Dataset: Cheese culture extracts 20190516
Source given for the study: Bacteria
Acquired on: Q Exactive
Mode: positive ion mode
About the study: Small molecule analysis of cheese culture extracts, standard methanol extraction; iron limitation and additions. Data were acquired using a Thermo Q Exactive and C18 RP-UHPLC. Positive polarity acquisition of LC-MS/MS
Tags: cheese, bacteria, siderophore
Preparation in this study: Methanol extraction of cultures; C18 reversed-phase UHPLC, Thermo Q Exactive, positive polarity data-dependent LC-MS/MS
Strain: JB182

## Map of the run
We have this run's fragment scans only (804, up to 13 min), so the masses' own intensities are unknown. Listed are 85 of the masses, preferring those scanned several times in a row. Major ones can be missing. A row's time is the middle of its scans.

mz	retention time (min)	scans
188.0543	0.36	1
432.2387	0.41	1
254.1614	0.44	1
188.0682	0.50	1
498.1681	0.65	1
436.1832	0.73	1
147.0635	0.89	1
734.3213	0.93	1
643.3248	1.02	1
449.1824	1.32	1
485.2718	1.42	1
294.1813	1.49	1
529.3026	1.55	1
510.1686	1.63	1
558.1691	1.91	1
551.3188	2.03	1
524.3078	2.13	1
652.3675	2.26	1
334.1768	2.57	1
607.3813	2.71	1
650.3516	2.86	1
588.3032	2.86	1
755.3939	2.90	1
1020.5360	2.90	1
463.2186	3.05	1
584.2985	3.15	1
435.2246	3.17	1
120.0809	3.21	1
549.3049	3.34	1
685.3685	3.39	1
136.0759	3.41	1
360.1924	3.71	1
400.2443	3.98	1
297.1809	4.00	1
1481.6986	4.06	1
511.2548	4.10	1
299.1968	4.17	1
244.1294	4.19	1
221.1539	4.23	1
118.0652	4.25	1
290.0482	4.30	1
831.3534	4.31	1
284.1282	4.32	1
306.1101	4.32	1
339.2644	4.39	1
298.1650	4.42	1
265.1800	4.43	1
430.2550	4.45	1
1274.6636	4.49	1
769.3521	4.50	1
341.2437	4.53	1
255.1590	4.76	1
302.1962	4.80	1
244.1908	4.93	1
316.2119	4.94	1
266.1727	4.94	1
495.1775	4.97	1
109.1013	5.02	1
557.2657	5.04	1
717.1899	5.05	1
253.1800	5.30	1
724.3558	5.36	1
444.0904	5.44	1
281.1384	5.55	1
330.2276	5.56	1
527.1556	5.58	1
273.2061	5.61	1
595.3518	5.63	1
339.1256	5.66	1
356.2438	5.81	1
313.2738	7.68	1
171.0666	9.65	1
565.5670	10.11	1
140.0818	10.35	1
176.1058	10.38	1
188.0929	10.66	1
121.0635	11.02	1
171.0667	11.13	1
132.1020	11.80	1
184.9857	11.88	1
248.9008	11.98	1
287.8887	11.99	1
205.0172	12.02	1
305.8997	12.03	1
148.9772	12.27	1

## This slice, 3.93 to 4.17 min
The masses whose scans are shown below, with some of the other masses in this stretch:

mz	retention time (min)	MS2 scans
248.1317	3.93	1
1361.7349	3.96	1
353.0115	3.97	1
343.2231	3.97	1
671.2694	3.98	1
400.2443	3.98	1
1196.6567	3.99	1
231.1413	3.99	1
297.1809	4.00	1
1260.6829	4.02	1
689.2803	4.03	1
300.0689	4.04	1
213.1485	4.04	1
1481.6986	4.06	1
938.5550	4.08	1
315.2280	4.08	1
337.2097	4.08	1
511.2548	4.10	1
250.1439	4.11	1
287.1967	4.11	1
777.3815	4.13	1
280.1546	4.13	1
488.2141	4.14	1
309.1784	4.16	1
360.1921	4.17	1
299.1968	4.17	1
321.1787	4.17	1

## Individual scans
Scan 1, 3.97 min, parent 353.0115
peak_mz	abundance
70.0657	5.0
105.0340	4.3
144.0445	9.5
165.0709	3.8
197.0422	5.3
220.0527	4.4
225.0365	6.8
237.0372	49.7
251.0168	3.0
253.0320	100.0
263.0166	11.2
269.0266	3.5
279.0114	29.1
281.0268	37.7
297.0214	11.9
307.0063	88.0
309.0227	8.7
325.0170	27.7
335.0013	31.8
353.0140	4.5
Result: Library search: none. Tentative formulas, best first: C12H10NaO11+, score 0.64. Top candidate: [M+Na]+ of C12H10O11. If C12H10NaO11+: fragments: 335.0013 C12H8NaO10+, 325.0170 C11H10NaO10+, 309.0227 C11H10NaO9+, 307.0063 C11H8NaO9+, 297.0214 C10H10NaO9+, 281.0268 C10H10NaO8+, 279.0114 C10H8NaO8+, 263.0166 C10H8NaO7+, 253.0320 C9H10NaO7+, 237.0372 C9H10NaO6+, 105.0340 C7H5O+. Mass differences fit H2O to 335.0013, CO to 325.0170, CH2O2 to 307.0063, C2H2O3 to 279.0114.

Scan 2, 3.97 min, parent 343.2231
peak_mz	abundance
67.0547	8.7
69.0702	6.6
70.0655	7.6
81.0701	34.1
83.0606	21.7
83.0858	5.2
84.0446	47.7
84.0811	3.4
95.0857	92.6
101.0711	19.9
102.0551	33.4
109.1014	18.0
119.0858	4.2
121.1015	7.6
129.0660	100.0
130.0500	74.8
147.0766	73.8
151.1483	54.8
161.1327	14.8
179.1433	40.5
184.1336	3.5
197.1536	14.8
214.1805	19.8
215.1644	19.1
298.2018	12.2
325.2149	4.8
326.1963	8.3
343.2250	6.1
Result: Ion C17H31N2O5+, likely [M+H]+ of C17H30N2O5; structure open. Class: Carboxylic acids and derivatives.
Fragment ions:
  67.0547 C5H7+
  69.0702 C5H9+
  70.0655 C4H8N+
  81.0701 C6H9+
  83.0606 C4H7N2+
  83.0858 C6H11+
  84.0446 C4H6NO+
  95.0857 C7H11+
  101.0711 C4H9N2O+
  102.0551 C4H8NO2+
  109.1014 C8H13+
  119.0858 C9H11+
  121.1015 C9H13+
  129.0660 C5H9N2O2+
  130.0500 C5H8NO3+
  147.0766 C5H11N2O3+ (C12H20O2 lost)
  151.1483 C11H19+ (C6H12N2O5 lost)
  161.1327 C12H17+ (C5H14N2O5 lost)
  179.1433 C12H19O+ (C5H12N2O4 lost)
  197.1536 C12H21O2+ (C5H10N2O3 lost)
  214.1805 C12H24NO2+ (C5H7NO3 lost)
  215.1644 C12H23O3+ (C5H8N2O2 lost)
  298.2018 C16H28NO4+ (CH3NO lost)
  326.1963 C17H28NO5+ (NH3 lost)
  343.2250 C17H31N2O5+ precursor

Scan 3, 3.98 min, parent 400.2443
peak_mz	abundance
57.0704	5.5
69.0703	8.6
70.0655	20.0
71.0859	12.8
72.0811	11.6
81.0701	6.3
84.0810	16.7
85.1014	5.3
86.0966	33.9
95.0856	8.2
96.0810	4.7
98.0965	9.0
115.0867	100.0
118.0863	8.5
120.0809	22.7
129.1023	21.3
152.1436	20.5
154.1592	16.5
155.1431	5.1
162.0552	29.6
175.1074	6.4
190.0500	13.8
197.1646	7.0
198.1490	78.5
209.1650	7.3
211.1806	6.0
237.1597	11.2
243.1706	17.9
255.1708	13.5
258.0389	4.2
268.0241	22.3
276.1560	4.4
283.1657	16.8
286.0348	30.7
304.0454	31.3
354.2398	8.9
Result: Ion formula probably C19H34N3O6+.
Fragment ions:
  57.0704 C4H9+
  69.0703 C5H9+
  70.0655 C4H8N+
  71.0859 C5H11+
  72.0811 C4H10N+
  81.0701 C6H9+
  84.0810 C5H10N+
  85.1014 C6H13+
  86.0966 C5H12N+
  95.0856 C7H11+
  96.0810 C6H10N+
  98.0965 C6H12N+
  115.0867 C5H11N2O+
  118.0863 C5H12NO2+
  120.0809 C8H10N+
  129.1023 C6H13N2O+
  152.1436 C10H18N+
  154.1592 C10H20N+
  155.1431 C10H19O+
  162.0552 C9H8NO2+
  175.1074 C7H15N2O3+
  190.0500 C10H8NO3+
  197.1646 C11H21N2O+
  198.1490 C11H20NO2+
  209.1650 C12H21N2O+ (C7H13NO5 lost)
  211.1806 C12H23N2O+ (C7H11NO5 lost)
  237.1597 C13H21N2O2+ (C6H13NO4 lost)
  243.1706 C12H23N2O3+ (C7H11NO3 lost)
  255.1708 C13H23N2O3+ (C6H11NO3 lost)
  276.1560 C11H22N3O5+ (C8H12O lost)
  283.1657 C14H23N2O4+ (C5H11NO2 lost)
  354.2398 C18H32N3O4+ (CH2O2 lost)

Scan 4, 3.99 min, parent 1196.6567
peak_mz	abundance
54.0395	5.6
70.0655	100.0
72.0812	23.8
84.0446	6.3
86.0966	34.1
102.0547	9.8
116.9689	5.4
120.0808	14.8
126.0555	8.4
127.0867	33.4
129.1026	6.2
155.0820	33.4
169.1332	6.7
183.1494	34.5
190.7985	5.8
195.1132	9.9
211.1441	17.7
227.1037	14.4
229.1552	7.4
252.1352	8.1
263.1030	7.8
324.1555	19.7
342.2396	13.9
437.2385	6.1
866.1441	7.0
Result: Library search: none. No confident formula. Low-mass fragments fit 155.0820 C7H11N2O2+, 129.1026 C6H13N2O+, 127.0867 C6H11N2O+, 126.0555 C6H8NO2+, 120.0808 C8H10N+, 102.0547 C4H8NO2+, 86.0966 C5H12N+, 84.0446 C4H6NO+, 72.0812 C4H10N+, 70.0655 C4H8N+.

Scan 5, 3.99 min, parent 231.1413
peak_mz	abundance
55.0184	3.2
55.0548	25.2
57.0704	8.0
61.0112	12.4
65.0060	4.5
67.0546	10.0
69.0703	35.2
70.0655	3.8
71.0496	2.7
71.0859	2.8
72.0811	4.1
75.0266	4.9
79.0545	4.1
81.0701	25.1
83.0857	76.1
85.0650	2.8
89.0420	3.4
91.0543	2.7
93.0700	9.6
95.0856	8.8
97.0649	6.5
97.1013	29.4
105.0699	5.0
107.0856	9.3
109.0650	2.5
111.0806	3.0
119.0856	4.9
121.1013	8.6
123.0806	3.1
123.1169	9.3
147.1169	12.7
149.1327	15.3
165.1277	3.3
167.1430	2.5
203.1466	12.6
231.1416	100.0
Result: Ion formula C12H23O2S+; adduct and structure open.
Fragment ions:
  55.0184 C3H3O+ (C9H20OS lost)
  55.0548 C4H7+ (C8H16O2S lost)
  57.0704 C4H9+ (C8H14O2S lost)
  61.0112 C2H5S+ (C10H18O2 lost)
  65.0060 CH5OS+ (C11H18O lost)
  67.0546 C5H7+ (C7H16O2S lost)
  69.0703 C5H9+ (C7H14O2S lost)
  75.0266 C3H7S+ (C9H16O2 lost)
  79.0545 C6H7+
  81.0701 C6H9+ (C6H14O2S lost)
  83.0857 C6H11+ (C6H12O2S lost)
  89.0420 C4H9S+ (C8H14O2 lost)
  93.0700 C7H9+
  95.0856 C7H11+ (C5H12O2S lost)
  97.0649 C6H9O+ (C6H14OS lost)
  97.1013 C7H13+ (C5H10O2S lost)
  105.0699 C8H9+
  107.0856 C8H11+
  119.0856 C9H11+
  121.1013 C9H13+
  123.0806 C8H11O+
  123.1169 C9H15+ (C3H8O2S lost)
  147.1169 C11H15+
  149.1327 C11H17+
  165.1277 C11H17O+
  203.1466 C11H23OS+ (CO lost)
  231.1416 C12H23O2S+ precursor

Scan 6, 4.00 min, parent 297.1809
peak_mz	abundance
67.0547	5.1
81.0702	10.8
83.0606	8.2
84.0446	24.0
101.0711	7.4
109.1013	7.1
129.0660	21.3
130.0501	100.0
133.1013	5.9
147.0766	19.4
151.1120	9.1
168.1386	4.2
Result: Ion C15H25N2O4+, likely [M+H]+ of C15H24N2O4; structure open. Class: Carboxylic acids and derivatives.
Fragment ions:
  67.0547 C5H7+
  81.0702 C6H9+
  83.0606 C4H7N2+
  84.0446 C4H6NO+
  101.0711 C4H9N2O+ (C11H16O3 lost)
  109.1013 C8H13+ (C7H12N2O4 lost)
  129.0660 C5H9N2O2+ (C10H16O2 lost)
  130.0501 C5H8NO3+ (C10H17NO lost)
  133.1013 C10H13+ (C5H12N2O4 lost)
  147.0766 C5H11N2O3+ (C10H14O lost)
  151.1120 C10H15O+ (C5H10N2O3 lost)
  168.1386 C10H18NO+ (C5H7NO3 lost)

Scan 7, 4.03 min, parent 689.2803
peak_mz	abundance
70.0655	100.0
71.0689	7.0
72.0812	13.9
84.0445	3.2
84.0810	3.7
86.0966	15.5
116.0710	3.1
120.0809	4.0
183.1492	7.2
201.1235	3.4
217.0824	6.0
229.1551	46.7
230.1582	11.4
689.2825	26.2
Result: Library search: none. No confident formula. Low-mass fragments fit 86.0966 C5H12N+, 72.0812 C4H10N+, 70.0655 C4H8N+.

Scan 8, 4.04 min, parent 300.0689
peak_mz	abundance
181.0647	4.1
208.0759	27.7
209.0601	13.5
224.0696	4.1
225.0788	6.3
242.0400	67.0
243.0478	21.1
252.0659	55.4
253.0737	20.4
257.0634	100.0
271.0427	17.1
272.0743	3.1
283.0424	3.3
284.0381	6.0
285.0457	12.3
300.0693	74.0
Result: Ion formula C16H14NO3S+; adduct and structure open.
Fragment ions:
  181.0647 C13H9O+ (C3H5NO2S lost)
  208.0759 C14H10NO+ (C2H4O2S lost)
  209.0601 C14H9O2+ (C2H5NOS lost)
  242.0400 C14H10O2S+•
  243.0478 C14H11O2S+ (C2H3NO lost)
  252.0659 C15H10NO3+ (CH4S lost)
  253.0737 C15H11NO3+•
  257.0634 C15H13O2S+ (HNCO lost)
  271.0427 C15H11O3S+ (CH3N lost)
  284.0381 C15H10NO3S+ (CH4 lost)
  285.0457 C15H11NO3S+•
  300.0693 C16H14NO3S+ precursor

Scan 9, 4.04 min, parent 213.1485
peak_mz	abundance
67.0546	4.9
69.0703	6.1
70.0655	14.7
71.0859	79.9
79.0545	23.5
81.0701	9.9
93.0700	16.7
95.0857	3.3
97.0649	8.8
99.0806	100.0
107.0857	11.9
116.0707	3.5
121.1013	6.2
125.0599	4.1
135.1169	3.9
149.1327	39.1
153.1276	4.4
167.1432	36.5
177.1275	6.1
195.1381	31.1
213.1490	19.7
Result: Level 4: C12H21O3+.
Fragment ions:
  67.0546 C5H7+ (C7H14O3 lost)
  69.0703 C5H9+ (C7H12O3 lost)
  71.0859 C5H11+ (C7H10O3 lost)
  79.0545 C6H7+ (C6H14O3 lost)
  81.0701 C6H9+ (C6H12O3 lost)
  93.0700 C7H9+ (C5H12O3 lost)
  97.0649 C6H9O+ (C6H12O2 lost)
  99.0806 C6H11O+ (C6H10O2 lost)
  107.0857 C8H11+ (C4H10O3 lost)
  121.1013 C9H13+ (C3H8O3 lost)
  125.0599 C7H9O2+ (C5H12O lost)
  149.1327 C11H17+ (CH2O2 + H2O lost)
  153.1276 C10H17O+ (C2H4O2 lost)
  167.1432 C11H19O+ (CH2O2 lost)
  177.1275 C12H17O+ (2 H2O lost)
  195.1381 C12H19O2+ (H2O lost)
  213.1490 C12H21O3+ precursor

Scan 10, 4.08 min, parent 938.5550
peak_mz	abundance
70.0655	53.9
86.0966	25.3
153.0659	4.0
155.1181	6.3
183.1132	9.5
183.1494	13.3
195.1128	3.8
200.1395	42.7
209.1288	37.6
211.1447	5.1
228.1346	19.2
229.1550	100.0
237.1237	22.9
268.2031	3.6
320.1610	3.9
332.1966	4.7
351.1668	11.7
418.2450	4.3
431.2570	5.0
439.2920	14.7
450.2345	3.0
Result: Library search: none. No confident formula. Low-mass fragments fit 155.1181 C8H15N2O+, 86.0966 C5H12N+, 70.0655 C4H8N+.

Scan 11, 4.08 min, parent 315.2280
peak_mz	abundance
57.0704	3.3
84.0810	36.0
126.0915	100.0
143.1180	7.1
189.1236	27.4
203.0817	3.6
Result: Ion C16H31N2O4+, likely [M+H]+ of C16H30N2O4; structure open. Class: Carboxylic acids and derivatives.
Structure candidates for C16H30N2O4 [M+H]+, most likely first:
  CCCCCCCC(=O)NC(CCCCNC(C)=O)C(=O)O (in silico) (0.20)
  CCCCCCCC(=O)NCCCCC(NC(C)=O)C(=O)O (in silico) (0.04)
  other (0.76)
Fragment ions:
  84.0810 C5H10N+
  126.0915 C7H12NO+ (C9H19NO3 lost)
  143.1180 C7H15N2O+ (C9H16O3 lost)
  189.1236 C8H17N2O3+ (C8H14O lost)

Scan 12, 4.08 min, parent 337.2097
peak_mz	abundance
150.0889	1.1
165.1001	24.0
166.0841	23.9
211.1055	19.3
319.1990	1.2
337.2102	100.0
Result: Appears at about the same time as scan 11, and the two masses fit one molecule, C16H30N2O4, as [M+H]+ there and [M+Na]+ here. So this ion is probably C16H30N2NaO4+.
Structure candidates for C16H30N2O4 [M+Na]+, most likely first:
  CCCCCCCC(=O)NC(CCCCNC(C)=O)C(=O)O (in silico) (0.21)
  other (0.79)
Fragment ions:
  150.0889 C7H13NNaO+ (C9H17NO3 lost)
  165.1001 C7H14N2NaO+ (C9H16O3 lost)
  166.0841 C7H13NNaO2+ (C9H17NO2 lost)
  211.1055 C8H16N2NaO3+ (C8H14O lost)
  319.1990 C16H28N2NaO3+ (H2O lost)
  337.2102 C16H30N2NaO4+ precursor

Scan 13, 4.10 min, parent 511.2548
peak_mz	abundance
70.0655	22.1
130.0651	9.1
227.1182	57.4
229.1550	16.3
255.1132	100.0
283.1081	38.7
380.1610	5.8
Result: Ion C27H35N4O6+, likely [M+H]+ of C27H34N4O6; structure open.
Fragment ions:
  70.0655 C4H8N+
  130.0651 C9H8N+
  227.1182 C14H15N2O+
  229.1550 C11H21N2O3+
  255.1132 C15H15N2O2+
  283.1081 C16H15N2O3+
  380.1610 C21H22N3O4+ (C6H13NO2 lost)

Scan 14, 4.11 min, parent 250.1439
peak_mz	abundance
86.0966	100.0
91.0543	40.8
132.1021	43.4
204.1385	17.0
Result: Ion formula C14H20NO3+; adduct and structure open. Class: Carboxylic acids and derivatives.
Fragment ions:
  86.0966 C5H12N+ (C9H8O3 lost)
  91.0543 C7H7+ (C7H13NO3 lost)
  132.1021 C6H14NO2+ (C8H6O lost)
  204.1385 C13H18NO+ (CH2O2 lost)

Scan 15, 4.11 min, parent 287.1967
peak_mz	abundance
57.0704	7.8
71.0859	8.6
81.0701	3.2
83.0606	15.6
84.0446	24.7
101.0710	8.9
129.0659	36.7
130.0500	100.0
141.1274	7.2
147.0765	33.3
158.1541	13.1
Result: Ion C14H27N2O4+, likely [M+H]+ of C14H26N2O4; structure open. Class: Carboxylic acids and derivatives.
Fragment ions:
  57.0704 C4H9+
  71.0859 C5H11+
  83.0606 C4H7N2+
  84.0446 C4H6NO+
  101.0710 C4H9N2O+ (C10H18O3 lost)
  129.0659 C5H9N2O2+ (C9H18O2 lost)
  130.0500 C5H8NO3+ (C9H19NO lost)
  141.1274 C9H17O+ (C5H10N2O3 lost)
  147.0765 C5H11N2O3+ (C9H16O lost)
  158.1541 C9H20NO+ (C5H7NO3 lost)

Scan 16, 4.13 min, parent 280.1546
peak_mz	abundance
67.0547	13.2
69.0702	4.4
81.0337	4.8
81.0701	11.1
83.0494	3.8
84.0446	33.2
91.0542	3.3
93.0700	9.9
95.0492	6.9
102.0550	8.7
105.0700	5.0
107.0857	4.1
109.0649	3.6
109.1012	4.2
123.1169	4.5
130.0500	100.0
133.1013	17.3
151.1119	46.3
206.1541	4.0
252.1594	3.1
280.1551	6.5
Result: Ion formula C15H22NO4+; adduct and structure open. Class: Carboxylic acids and derivatives.
Fragment ions:
  67.0547 C5H7+
  69.0702 C5H9+
  81.0337 C5H5O+ (C10H17NO3 lost)
  81.0701 C6H9+ (C9H13NO4 lost)
  84.0446 C4H6NO+ (C11H16O3 lost)
  93.0700 C7H9+ (C8H13NO4 lost)
  95.0492 C6H7O+ (C9H15NO3 lost)
  102.0550 C4H8NO2+ (C11H14O2 lost)
  105.0700 C8H9+ (C7H13NO4 lost)
  107.0857 C8H11+ (C7H11NO4 lost)
  109.1012 C8H13+ (C7H9NO4 lost)
  123.1169 C9H15+ (C6H7NO4 lost)
  130.0500 C5H8NO3+ (C10H14O lost)
  133.1013 C10H13+ (C5H9NO4 lost)
  151.1119 C10H15O+ (C5H7NO3 lost)
  280.1551 C15H22NO4+ precursor

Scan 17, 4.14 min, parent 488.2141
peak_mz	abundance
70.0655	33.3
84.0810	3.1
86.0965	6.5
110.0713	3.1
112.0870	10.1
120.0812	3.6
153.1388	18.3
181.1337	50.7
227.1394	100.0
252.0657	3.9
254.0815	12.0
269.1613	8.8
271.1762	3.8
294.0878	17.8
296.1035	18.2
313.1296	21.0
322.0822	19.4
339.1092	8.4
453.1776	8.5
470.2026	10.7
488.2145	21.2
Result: Ion formula probably C23H30N5O7+.
Fragment ions:
  70.0655 C4H8N+
  86.0965 C5H12N+
  112.0870 C5H10N3+
  153.1388 C9H17N2+
  181.1337 C10H17N2O+
  227.1394 C11H19N2O3+
  254.0815 C15H12NO3+
  269.1613 C12H21N4O3+
  294.0878 C16H12N3O3+ (C7H18N2O4 lost)
  296.1035 C16H14N3O3+ (C7H16N2O4 lost)
  339.1092 C17H15N4O4+ (C6H15NO3 lost)
  453.1776 C23H25N4O6+ (H2O + NH3 lost)
  470.2026 C23H28N5O6+ (H2O lost)
  488.2145 C23H30N5O7+ precursor

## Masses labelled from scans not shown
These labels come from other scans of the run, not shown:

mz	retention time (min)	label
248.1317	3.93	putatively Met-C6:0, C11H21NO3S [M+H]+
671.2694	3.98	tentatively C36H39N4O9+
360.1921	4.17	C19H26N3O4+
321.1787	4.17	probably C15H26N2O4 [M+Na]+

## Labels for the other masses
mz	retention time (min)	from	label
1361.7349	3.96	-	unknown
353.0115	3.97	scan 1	unknown
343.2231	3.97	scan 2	probably C17H30N2O5 [M+H]+
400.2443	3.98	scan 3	tentatively C19H34N3O6+
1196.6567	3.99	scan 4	unknown
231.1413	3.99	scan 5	C12H23O2S+
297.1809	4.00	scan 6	probably C15H24N2O4 [M+H]+
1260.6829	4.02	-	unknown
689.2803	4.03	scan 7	unknown
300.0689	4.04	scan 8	C16H14NO3S+
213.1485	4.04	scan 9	C12H21O3+
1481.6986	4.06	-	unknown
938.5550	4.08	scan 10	unknown
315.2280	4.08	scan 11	probably C16H30N2O4 [M+H]+
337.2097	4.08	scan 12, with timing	probably [M+Na]+ of the molecule that gives 315.2280 (C16H30N2O4)
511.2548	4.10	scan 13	probably C27H34N4O6 [M+H]+
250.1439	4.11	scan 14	C14H20NO3+
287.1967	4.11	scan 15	probably C14H26N2O4 [M+H]+
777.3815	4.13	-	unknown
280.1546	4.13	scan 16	C15H22NO4+
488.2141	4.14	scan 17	tentatively C23H30N5O7+
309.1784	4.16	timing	probably [M+Na]+ of the molecule that gives 287.1967 (C14H26N2O4)
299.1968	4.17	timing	probably [M+H]+ of the molecule that gives 321.1787 (C15H26N2O4)

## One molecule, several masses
- At 4.08 min, 2 masses probably come from one molecule, C16H30N2O4: 315.2280 [M+H]+ and 337.2097 [M+Na]+.
- At 4.11 min, 2 masses probably come from one molecule, C14H26N2O4: 287.1967 [M+H]+ and 309.1784 [M+Na]+.
- At 4.17 min, 2 masses probably come from one molecule, C15H26N2O4: 321.1787 [M+Na]+ and 299.1968 [M+H]+.